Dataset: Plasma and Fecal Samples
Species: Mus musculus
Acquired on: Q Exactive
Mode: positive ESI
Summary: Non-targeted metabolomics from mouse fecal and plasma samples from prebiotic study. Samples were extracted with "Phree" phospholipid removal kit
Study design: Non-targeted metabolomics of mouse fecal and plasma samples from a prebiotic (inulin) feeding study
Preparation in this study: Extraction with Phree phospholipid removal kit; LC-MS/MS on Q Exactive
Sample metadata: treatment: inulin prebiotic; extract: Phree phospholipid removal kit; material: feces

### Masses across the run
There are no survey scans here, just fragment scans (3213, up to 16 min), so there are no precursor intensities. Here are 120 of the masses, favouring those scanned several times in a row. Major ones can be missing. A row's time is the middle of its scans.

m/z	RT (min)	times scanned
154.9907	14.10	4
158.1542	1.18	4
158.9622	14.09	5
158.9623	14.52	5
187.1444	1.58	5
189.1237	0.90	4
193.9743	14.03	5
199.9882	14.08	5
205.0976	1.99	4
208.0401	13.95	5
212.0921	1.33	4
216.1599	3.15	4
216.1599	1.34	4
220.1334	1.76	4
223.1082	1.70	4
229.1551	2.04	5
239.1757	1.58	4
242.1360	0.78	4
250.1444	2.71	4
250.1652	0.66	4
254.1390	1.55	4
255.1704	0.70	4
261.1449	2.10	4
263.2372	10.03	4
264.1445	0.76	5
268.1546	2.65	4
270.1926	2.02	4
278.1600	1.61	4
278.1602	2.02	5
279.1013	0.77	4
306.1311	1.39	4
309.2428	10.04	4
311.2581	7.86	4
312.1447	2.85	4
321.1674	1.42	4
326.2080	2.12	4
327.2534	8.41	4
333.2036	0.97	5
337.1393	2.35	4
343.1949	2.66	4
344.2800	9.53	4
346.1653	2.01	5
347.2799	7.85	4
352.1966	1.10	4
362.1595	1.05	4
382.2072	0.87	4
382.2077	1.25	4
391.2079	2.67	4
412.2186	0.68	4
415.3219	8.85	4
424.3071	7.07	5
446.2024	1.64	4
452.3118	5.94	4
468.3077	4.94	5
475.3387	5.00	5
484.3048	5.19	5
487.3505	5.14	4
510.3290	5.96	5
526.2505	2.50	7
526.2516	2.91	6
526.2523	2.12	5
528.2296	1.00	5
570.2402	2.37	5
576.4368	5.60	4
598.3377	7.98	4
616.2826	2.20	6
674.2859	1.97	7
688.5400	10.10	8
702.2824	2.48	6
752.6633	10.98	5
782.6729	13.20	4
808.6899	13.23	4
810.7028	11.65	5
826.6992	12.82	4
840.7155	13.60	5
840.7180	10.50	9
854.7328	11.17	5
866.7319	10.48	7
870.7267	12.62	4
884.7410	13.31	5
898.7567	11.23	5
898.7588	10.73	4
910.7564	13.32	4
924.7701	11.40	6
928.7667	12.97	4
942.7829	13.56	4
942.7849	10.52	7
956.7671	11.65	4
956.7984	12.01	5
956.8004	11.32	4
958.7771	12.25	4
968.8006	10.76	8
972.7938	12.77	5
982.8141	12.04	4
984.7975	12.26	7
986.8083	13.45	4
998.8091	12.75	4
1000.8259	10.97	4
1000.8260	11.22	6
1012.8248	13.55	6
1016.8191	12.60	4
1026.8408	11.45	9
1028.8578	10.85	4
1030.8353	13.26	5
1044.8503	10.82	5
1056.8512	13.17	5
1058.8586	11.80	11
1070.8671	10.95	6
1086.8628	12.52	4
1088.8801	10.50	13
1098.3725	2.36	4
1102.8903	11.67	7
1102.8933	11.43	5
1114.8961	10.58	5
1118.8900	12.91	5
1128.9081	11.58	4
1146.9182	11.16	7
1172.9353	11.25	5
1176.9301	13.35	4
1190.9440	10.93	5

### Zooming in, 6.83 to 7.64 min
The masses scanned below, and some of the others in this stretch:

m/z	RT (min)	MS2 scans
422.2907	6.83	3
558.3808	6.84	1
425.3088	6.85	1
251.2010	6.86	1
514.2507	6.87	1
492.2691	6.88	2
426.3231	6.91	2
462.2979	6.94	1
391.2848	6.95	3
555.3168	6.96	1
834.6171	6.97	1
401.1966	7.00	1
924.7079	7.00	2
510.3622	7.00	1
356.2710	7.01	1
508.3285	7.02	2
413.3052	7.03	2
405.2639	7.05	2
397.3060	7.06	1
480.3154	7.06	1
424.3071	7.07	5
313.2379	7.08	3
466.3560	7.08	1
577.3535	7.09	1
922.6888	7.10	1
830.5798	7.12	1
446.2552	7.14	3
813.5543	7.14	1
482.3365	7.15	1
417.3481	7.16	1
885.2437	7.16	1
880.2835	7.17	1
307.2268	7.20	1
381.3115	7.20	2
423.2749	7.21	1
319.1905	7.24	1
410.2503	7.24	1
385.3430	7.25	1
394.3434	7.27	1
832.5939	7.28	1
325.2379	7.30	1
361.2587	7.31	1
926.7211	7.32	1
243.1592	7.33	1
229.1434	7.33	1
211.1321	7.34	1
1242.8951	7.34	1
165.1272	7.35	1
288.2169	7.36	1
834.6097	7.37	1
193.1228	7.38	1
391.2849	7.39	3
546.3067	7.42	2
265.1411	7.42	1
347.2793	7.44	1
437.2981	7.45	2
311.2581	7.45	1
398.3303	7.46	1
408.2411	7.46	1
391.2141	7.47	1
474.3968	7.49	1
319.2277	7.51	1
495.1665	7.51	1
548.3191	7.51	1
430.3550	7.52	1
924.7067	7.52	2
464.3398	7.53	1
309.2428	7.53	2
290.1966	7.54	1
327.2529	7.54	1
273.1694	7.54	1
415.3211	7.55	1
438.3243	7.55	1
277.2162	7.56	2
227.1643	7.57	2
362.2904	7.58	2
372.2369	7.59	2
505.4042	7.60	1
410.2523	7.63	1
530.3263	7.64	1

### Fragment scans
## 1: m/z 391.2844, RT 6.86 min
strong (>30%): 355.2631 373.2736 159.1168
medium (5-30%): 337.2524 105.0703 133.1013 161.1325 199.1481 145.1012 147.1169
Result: Ion formula C24H39O4+; adduct and structure open. Class: Steroids and steroid derivatives.
Peaks: 373.2736 C24H37O3+ loss of H2O; 355.2631 C24H35O2+ loss of 2 H2O; 337.2524 C24H33O+ loss of 3 H2O; 199.1481 C15H19+; 161.1325 C12H17+; 159.1168 C12H15+; 147.1169 C11H15+; 145.1012 C11H13+; 133.1013 C10H13+; 105.0703 C8H9+

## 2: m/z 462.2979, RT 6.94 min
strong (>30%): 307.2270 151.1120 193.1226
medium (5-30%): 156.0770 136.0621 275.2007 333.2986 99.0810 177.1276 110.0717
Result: Small ions: 156.0770 C6H10N3O2+, 136.0621 C5H6N5+, 99.0810 C6H11O+. Commonly read as 136.0621 (protonated adenine), though other structures fit.

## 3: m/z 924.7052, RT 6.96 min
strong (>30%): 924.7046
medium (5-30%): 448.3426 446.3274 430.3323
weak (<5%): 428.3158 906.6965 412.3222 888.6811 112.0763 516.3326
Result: Losses from the precursor: H2O to 906.6965. Small ions: 112.0763 C6H10NO+.

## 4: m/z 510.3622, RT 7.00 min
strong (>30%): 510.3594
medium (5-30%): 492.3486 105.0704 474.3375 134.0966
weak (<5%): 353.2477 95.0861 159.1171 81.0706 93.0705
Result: Small ions: 159.1171 C12H15+, 134.0966 C9H12N+, 105.0704 C8H9+, 95.0861 C7H11+, 93.0705 C7H9+, 81.0706 C6H9+.

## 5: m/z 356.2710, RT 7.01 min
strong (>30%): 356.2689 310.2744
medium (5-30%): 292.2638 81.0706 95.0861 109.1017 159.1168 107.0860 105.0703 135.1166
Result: Small ions: 159.1168 C12H15+, 135.1166 C10H15+, 109.1017 C8H13+, 107.0860 C8H11+, 105.0703 C8H9+, 95.0861 C7H11+, 81.0706 C6H9+. Ranked ion formulas (unconfirmed): C20H39NO2P+ 0.17.

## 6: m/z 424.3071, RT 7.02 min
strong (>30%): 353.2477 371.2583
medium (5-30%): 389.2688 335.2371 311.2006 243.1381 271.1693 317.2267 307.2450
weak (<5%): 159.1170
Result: [M+NH4]+ of C24H38O5; probably 3-Dehydrocholic acid, CC(CCC(=O)O)C1CCC2C3C(O)CC4CC(=O)CCC4(C)C3CC(O)C12C or a near isomer. Class: Steroids and steroid derivatives.
Peaks: 389.2688 C24H37O4+ loss of H2O + NH3; 371.2583 C24H35O3+ loss of 2 H2O + NH3; 353.2477 C24H33O2+; 335.2371 C24H31O+; 311.2006 C21H27O2+; 159.1170 C12H15+
Ranked candidates for C24H38O5 [M+NH4]+: 3-Dehydrocholic acid, CC(CCC(=O)O)C1CCC2C3C(O)CC4CC(=O)CCC4(C)C3CC(O)C12C 42%; 6alpha,7alpha-Dihydroxy-3-oxo-5beta-cholan-24-oic Acid, CC(CCC(=O)O)C1CCC2C3C(O)C(O)C4CC(=O)CCC4(C)C3CCC12C 6%; 6beta,12alpha-Dihydroxy-3-oxo-5beta-cholan-24-oic Acid, CC(CCC(=O)O)C1CCC2C3CC(O)C4CC(=O)CCC4(C)C3CC(O)C12C 5%; CC(CCC(=O)O)C1CCC2C3CCC4CC(O)CC(=O)C4(C)C3CC(O)C12C 5%; not listed 42%

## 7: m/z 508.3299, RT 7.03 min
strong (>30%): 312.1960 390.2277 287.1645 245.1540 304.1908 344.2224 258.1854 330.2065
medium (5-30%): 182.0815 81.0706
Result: Ranked ion formulas (unconfirmed): C28H46NO7+ 0.65. Assuming C28H46NO7+: assigned product ions: 390.2277 C22H32NO5+, 344.2224 C21H30NO3+, 330.2065 C20H28NO3+, 304.1908 C18H26NO3+, 287.1645 C18H23O3+, 258.1854 C17H24NO+, 245.1540 C16H21O2+, 182.0815 C9H12NO3+, 81.0706 C6H9+.

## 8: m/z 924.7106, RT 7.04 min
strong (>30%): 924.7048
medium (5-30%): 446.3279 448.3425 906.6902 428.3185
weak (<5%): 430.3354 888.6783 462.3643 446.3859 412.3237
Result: No confident match or formula.

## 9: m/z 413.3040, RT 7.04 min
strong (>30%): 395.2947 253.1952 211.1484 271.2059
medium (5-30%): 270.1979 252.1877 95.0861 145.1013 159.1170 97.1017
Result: Ion formula C27H41O3+; adduct and structure open.
Peaks: 395.2947 C27H39O2+ loss of H2O; 271.2059 C19H27O+; 270.1979 C19H26O+•; 253.1952 C19H25+; 252.1877 C19H24+•; 211.1484 C16H19+; 159.1170 C12H15+; 145.1013 C11H13+; 97.1017 C7H13+; 95.0861 C7H11+

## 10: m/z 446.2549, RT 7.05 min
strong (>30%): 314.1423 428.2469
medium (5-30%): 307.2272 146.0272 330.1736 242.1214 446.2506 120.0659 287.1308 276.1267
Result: Likely formula C22H39NO6S ([M+H]+, ion C22H40NO6S+).
Peaks: 428.2469 C22H38NO5S+ loss of H2O; 330.1736 C16H28NO4S+; 314.1423 C15H24NO4S+; 307.2272 C19H31O3+; 287.1308 C14H23O4S+; 276.1267 C12H22NO4S+; 242.1214 C12H20NO2S+; 146.0272 C5H8NO2S+; 120.0659 C4H10NO3+

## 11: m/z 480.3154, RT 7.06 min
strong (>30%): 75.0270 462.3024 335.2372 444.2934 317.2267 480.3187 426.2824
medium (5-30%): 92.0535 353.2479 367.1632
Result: Likely formula C27H45NO4S ([M+H]+, ion C27H46NO4S+).
Peaks: 480.3187 precursor; 462.3024 C27H44NO3S+ loss of H2O; 444.2934 C27H42NO2S+ loss of 2 H2O; 426.2824 C27H40NOS+ loss of 3 H2O; 353.2479 C24H33O2+; 335.2372 C24H31O+; 317.2267 C24H29+; 92.0535 C3H10NS+; 75.0270 C3H7S+
Ranked candidates for C27H45NO4S [M+H]+: CSCCNC(=O)CCC(C)C1CCC2C3C(O)CC4CC(O)CCC4(C)C3CC(=O)C12C (in silico) 14%; not listed 86%

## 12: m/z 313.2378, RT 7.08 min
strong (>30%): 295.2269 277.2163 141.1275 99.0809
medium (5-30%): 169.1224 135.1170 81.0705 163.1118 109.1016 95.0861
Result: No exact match. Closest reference: FA 18:2;O ([M+H]+ 297.2424), shifted by +15.9949 (+O). Formula C18H32O4, [M+H]+. The link is tentative.
Peaks: 295.2269 C18H31O3+ loss of H2O; 277.2163 C18H29O2+ loss of 2 H2O; 169.1224 C10H17O2+; 163.1118 C11H15O+; 135.1170 C10H15+; 109.1016 C8H13+; 99.0809 C6H11O+; 95.0861 C7H11+; 81.0705 C6H9+

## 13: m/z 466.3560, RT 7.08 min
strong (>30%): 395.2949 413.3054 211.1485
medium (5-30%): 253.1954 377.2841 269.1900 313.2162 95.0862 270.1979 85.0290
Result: Small ions: 95.0862 C7H11+, 85.0290 C4H5O2+.

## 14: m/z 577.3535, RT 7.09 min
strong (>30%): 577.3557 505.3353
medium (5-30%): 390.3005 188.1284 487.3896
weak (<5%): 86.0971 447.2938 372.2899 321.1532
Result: Ion formula probably C27H54NaO11+. This ion alone may not settle the call.
Peaks: 577.3557 precursor; 505.3353 C24H50NaO9+ loss of C3H4O2

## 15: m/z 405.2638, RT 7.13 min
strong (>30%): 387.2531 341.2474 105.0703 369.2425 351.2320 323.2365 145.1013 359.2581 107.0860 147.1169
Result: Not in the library, but it fragments like 12-Ketolithocholic acid (CC(CCC(=O)O)C1CCC2C3CCC4CC(O)CCC4(C)C3CC(=O)C12C) offset by +13.9793 = +O -H2. So [M+H]+ of C24H36O5. The formula is firmer than the structure.
Peaks: 387.2531 C24H35O4+ loss of H2O; 369.2425 C24H33O3+ loss of 2 H2O; 351.2320 C24H31O2+ loss of 3 H2O; 341.2474 C23H33O2+ loss of CH2O2 + H2O; 323.2365 C23H31O+; 147.1169 C11H15+; 145.1013 C11H13+; 107.0860 C8H11+; 105.0703 C8H9+

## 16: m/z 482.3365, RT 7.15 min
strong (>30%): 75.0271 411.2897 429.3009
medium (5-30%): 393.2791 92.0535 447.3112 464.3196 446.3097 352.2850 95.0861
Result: Small ions: 95.0861 C7H11+.

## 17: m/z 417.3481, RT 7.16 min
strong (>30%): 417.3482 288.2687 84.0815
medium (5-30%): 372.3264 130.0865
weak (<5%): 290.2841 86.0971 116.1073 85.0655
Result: Ion C26H45N2O2+; neutral C26H44N2O2, RDBE 6; structure open.
Peaks: 417.3482 precursor; 372.3264 C25H42NO+ loss of CH3NO; 288.2687 C20H34N+; 130.0865 C6H12NO2+; 84.0815 C5H10N+

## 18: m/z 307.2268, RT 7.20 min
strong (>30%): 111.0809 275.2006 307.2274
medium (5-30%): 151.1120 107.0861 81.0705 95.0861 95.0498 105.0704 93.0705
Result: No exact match. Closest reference: FA 18:2;O3 ([M+H-2H2O]+ 293.2111), shifted by +14.0157 (+CH2). That gives C19H31O3+. Suggests one more CH2 (methylated form or homolog). Treat the relationship as a lead only.
Peaks: 307.2274 precursor; 275.2006 C18H27O2+ loss of CH4O; 151.1120 C10H15O+; 111.0809 C7H11O+; 107.0861 C8H11+; 105.0704 C8H9+; 95.0861 C7H11+; 95.0498 C6H7O+; 93.0705 C7H9+; 81.0705 C6H9+

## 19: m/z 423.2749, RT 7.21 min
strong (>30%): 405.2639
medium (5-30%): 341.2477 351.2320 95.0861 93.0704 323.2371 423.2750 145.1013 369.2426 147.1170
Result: Likely formula C24H38O6 ([M+H]+, ion C24H39O6+).
Peaks: 423.2750 precursor; 405.2639 C24H37O5+ loss of H2O; 369.2426 C24H33O3+ loss of 3 H2O; 351.2320 C24H31O2+; 341.2477 C23H33O2+; 323.2371 C23H31O+; 147.1170 C11H15+; 145.1013 C11H13+; 95.0861 C7H11+; 93.0704 C7H9+

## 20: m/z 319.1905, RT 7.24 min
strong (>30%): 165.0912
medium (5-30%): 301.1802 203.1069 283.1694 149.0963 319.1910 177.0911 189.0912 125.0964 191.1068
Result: Ion formula C19H27O4+; adduct and structure open.
Peaks: 319.1910 precursor; 301.1802 C19H25O3+ loss of H2O; 283.1694 C19H23O2+ loss of 2 H2O; 203.1069 C13H15O2+; 191.1068 C12H15O2+; 189.0912 C12H13O2+; 177.0911 C11H13O2+; 165.0912 C10H13O2+; 149.0963 C10H13O+; 125.0964 C8H13O+

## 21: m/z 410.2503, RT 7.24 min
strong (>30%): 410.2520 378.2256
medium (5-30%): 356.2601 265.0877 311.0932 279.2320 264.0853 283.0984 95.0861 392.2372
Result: Losses from the precursor: CH4O to 378.2256. Small ions: 95.0861 C7H11+.

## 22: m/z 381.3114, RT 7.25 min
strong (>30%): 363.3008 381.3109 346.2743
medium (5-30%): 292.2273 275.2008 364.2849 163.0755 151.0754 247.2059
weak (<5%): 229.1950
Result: Ion formula C22H41N2O3+; adduct and structure open.
Peaks: 381.3109 precursor; 364.2849 C22H38NO3+ loss of NH3; 363.3008 C22H39N2O2+ loss of H2O; 346.2743 C22H36NO2+ loss of H2O + NH3; 292.2273 C18H30NO2+ loss of C4H11NO; 247.2059 C17H27O+; 163.0755 C10H11O2+; 151.0754 C9H11O2+

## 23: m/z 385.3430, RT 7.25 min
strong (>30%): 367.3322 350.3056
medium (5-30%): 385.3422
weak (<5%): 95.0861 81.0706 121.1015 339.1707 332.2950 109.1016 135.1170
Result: Likely formula C22H44N2O3 ([M+H]+, ion C22H45N2O3+).
Peaks: 385.3422 precursor; 367.3322 C22H43N2O2+ loss of H2O; 350.3056 C22H40NO2+ loss of H2O + NH3; 95.0861 C7H11+; 81.0706 C6H9+

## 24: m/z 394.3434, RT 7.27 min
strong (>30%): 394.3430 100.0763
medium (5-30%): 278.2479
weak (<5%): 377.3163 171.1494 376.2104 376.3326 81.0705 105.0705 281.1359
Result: Likely formula C23H43N3O2 ([M+H]+, ion C23H44N3O2+).
Peaks: 394.3430 precursor; 377.3163 C23H41N2O2+ loss of NH3; 278.2479 C18H32NO+; 171.1494 C9H19N2O+; 100.0763 C5H10NO+
Ranked candidates for C23H43N3O2 [M+H]+: CCCCCC=CCC=CCCCC(=O)NCCCCNCCCNC(C)=O (in silico) 15%; not listed 85%

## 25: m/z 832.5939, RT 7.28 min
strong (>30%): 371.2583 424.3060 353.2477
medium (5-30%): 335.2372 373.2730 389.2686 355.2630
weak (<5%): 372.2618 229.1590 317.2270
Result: Ion formula probably C48H82NO10+.
Peaks: 424.3060 C24H42NO5+; 389.2686 C24H37O4+; 373.2730 C24H37O3+; 371.2583 C24H35O3+; 355.2630 C24H35O2+; 353.2477 C24H33O2+; 335.2372 C24H31O+

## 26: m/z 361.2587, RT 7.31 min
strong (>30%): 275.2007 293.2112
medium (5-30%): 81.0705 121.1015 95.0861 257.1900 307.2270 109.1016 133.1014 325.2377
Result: Likely formula C19H36O6 ([M+H]+, ion C19H37O6+).
Peaks: 325.2377 C19H33O4+ loss of 2 H2O; 307.2270 C19H31O3+ loss of 3 H2O; 293.2112 C18H29O3+; 275.2007 C18H27O2+; 257.1900 C18H25O+; 133.1014 C10H13+; 121.1015 C9H13+; 109.1016 C8H13+; 95.0861 C7H11+; 81.0705 C6H9+

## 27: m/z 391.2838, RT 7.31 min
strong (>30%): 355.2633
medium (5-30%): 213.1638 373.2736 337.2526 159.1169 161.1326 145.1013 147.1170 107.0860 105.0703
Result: [M+H-H2O]+, C24H40O5, C12CC(O)C3(C)C(C(C)CCC(=O)O)CCC3C1C(O)CC1CC(O)CCC12C, cholic acid [level 2] Could also be CC(CCC(=O)O)C1CCC2(O)C3C(O)CC4CC(O)CCC4(C)C3CCC12C.
Peaks: 373.2736 C24H37O3+ loss of H2O; 355.2633 C24H35O2+ loss of 2 H2O; 337.2526 C24H33O+ loss of 3 H2O; 213.1638 C16H21+; 161.1326 C12H17+; 159.1169 C12H15+; 147.1170 C11H15+; 145.1013 C11H13+; 107.0860 C8H11+; 105.0703 C8H9+

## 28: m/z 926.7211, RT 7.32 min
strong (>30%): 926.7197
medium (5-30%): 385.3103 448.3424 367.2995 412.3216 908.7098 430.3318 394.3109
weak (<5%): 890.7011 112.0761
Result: Losses from the precursor: H2O to 908.7098, 2 H2O to 890.7011. Small ions: 112.0761 C6H10NO+.

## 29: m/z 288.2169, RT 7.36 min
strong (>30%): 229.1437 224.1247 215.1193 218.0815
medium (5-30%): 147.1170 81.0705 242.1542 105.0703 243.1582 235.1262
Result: Ion formula probably C15H30NO4+.

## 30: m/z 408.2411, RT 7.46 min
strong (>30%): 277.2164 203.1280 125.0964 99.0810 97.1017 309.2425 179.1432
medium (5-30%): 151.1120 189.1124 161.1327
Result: Ranked ion formulas (unconfirmed): C19H38NO6S+ 0.77. Assuming C19H38NO6S+: fragment formulas: 309.2425 C19H33O3+, 277.2164 C18H29O2+, 203.1280 C10H19O4+, 189.1124 C9H17O4+, 179.1432 C12H19O+, 161.1327 C12H17+, 151.1120 C10H15O+, 125.0964 C8H13O+, 99.0810 C6H11O+, 97.1017 C7H13+.

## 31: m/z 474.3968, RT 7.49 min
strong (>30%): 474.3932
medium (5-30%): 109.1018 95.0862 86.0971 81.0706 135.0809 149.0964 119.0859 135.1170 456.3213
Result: Ion formula probably C30H52NO3+.
Peaks: 474.3932 precursor; 149.0964 C10H13O+; 135.1170 C10H15+; 135.0809 C9H11O+; 119.0859 C9H11+; 109.1018 C8H13+; 95.0862 C7H11+; 86.0971 C5H12N+; 81.0706 C6H9+

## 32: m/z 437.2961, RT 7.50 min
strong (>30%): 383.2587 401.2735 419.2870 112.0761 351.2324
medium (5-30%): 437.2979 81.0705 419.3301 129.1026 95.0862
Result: Losses from the precursor: H2O to 419.2870. Small ions: 129.1026 C6H13N2O+, 112.0761 C6H10NO+, 95.0862 C7H11+, 81.0705 C6H9+.

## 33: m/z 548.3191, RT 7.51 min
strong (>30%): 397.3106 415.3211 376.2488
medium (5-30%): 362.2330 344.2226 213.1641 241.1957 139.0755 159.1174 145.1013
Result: Small ions: 159.1174 C12H15+, 145.1013 C11H13+. Ranked ion formulas (unconfirmed): C28H47NNaO8+ 0.18. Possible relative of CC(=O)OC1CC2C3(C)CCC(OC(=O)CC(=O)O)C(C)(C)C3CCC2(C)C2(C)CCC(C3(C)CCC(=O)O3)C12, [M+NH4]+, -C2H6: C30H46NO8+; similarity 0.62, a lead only.

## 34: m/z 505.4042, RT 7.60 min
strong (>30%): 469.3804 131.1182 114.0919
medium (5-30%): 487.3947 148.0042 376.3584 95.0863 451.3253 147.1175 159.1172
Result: Losses from the precursor: H2O to 487.3947. Small ions: 159.1172 C12H15+, 147.1175 C11H15+, 131.1182 C6H15N2O+, 114.0919 C6H12NO+, 95.0863 C7H11+.

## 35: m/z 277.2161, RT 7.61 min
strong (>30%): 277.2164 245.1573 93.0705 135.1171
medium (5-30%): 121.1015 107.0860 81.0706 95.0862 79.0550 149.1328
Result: Ion formula C18H29O2+; adduct and structure open.
Peaks: 277.2164 precursor; 149.1328 C11H17+; 135.1171 C10H15+; 121.1015 C9H13+; 107.0860 C8H11+; 95.0862 C7H11+; 93.0705 C7H9+; 81.0706 C6H9+; 79.0550 C6H7+

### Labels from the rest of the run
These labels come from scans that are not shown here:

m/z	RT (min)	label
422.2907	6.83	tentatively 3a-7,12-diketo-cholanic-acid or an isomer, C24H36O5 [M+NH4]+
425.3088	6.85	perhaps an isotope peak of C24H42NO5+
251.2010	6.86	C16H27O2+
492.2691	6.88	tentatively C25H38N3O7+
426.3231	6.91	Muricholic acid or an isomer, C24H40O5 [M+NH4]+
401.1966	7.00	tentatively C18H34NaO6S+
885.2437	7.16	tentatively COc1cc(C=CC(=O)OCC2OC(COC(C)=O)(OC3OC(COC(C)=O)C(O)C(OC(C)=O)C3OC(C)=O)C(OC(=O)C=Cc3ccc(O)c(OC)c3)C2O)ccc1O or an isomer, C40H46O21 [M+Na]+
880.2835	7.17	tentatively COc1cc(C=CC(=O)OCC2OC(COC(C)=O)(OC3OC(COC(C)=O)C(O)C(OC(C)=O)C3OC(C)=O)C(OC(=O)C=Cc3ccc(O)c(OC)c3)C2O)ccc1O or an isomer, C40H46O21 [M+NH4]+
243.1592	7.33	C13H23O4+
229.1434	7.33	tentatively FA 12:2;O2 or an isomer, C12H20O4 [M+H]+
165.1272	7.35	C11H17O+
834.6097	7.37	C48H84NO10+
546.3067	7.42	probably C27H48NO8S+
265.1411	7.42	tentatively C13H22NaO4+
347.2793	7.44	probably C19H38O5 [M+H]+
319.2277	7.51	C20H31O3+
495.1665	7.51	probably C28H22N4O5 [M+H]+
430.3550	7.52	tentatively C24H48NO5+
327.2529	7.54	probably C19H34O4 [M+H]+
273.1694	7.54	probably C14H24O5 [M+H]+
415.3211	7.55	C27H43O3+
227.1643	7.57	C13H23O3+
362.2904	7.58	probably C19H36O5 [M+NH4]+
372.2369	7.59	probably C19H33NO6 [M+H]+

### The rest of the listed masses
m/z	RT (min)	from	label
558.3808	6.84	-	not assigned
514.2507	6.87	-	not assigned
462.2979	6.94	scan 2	not assigned
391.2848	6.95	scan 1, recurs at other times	C24H39O4+ (perhaps background, or a peak's tail)
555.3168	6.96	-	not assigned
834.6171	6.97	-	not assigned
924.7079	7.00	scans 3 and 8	not assigned
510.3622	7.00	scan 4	not assigned
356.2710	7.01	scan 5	not assigned
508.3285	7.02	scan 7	not assigned
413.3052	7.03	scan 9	C27H41O3+
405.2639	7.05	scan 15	probably C24H36O5 [M+H]+
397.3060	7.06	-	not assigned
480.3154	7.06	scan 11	probably C27H45NO4S [M+H]+
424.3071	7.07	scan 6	likely 3-Dehydrocholic acid or an isomer, C24H38O5 [M+NH4]+
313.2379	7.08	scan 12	probably C18H32O4 [M+H]+
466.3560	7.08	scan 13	not assigned
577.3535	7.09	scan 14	tentatively C27H54NaO11+
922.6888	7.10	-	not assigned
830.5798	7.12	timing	probably [2M+NH4]+ of the molecule that gives 424.3071 (likely 3-Dehydrocholic acid or an isomer)
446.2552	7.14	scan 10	probably C22H39NO6S [M+H]+
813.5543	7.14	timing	probably [2M+H]+ of the molecule that gives 424.3071 (likely 3-Dehydrocholic acid or an isomer)
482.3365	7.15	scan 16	not assigned
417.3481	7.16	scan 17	C26H45N2O2+
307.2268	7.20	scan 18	C19H31O3+
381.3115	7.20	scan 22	C22H41N2O3+
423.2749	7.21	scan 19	probably C24H38O6 [M+H]+
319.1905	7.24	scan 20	C19H27O4+
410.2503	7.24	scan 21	not assigned
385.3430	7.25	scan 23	probably C22H44N2O3 [M+H]+
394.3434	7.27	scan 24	probably C23H43N3O2 [M+H]+
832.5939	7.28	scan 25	tentatively C48H82NO10+
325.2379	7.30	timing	probably [M+H-2H2O]+ of the molecule that gives 361.2587 (C19H36O6)
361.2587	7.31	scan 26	probably C19H36O6 [M+H]+
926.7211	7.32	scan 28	not assigned
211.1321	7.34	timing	probably [M+H-H2O]+ of the molecule that gives 229.1434 (tentatively FA 12:2;O2 or an isomer)
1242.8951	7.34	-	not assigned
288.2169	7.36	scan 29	tentatively C15H30NO4+
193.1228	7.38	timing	probably [M+H-2H2O]+ of the molecule that gives 229.1434 (tentatively FA 12:2;O2 or an isomer)
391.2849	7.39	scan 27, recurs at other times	putatively cholic acid or an isomer, C24H40O5 [M+H-H2O]+ (perhaps background, or a peak's tail)
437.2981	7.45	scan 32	not assigned
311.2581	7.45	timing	probably [M+H-2H2O]+ of the molecule that gives 347.2793 (C19H38O5)
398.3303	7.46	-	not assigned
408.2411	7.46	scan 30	not assigned
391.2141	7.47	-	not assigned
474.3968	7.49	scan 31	tentatively C30H52NO3+
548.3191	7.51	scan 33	not assigned
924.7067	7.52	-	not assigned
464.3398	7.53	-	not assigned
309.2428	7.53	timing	probably [M+H-H2O]+ of the molecule that gives 327.2529 (C19H34O4)
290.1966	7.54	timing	probably [M+NH4]+ of the molecule that gives 273.1694 (C14H24O5)
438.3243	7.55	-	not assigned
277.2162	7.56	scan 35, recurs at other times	C18H29O2+ (perhaps background, or a peak's tail)
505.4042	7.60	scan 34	not assigned
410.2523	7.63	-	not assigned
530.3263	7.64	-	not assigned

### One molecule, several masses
- At 7.07 min, 3 masses probably come from one molecule, likely 3-Dehydrocholic acid or an isomer (C24H38O5): 424.3071 [M+NH4]+, 813.5543 [2M+H]+ and 830.5798 [2M+NH4]+.
- At 7.31 min, 2 masses probably come from one molecule, C19H36O6: 361.2587 [M+H]+ and 325.2379 [M+H-2H2O]+.
- At 7.33 min, 3 masses probably come from one molecule, tentatively FA 12:2;O2 or an isomer (C12H20O4): 229.1434 [M+H]+, 211.1321 [M+H-H2O]+ and 193.1228 [M+H-2H2O]+.
- At 7.44 min, 2 masses probably come from one molecule, C19H38O5: 347.2793 [M+H]+ and 311.2581 [M+H-2H2O]+.
- At 7.54 min, 2 masses probably come from one molecule, C19H34O4: 327.2529 [M+H]+ and 309.2428 [M+H-H2O]+.
- At 7.54 min, 2 masses probably come from one molecule, C14H24O5: 273.1694 [M+H]+ and 290.1966 [M+NH4]+.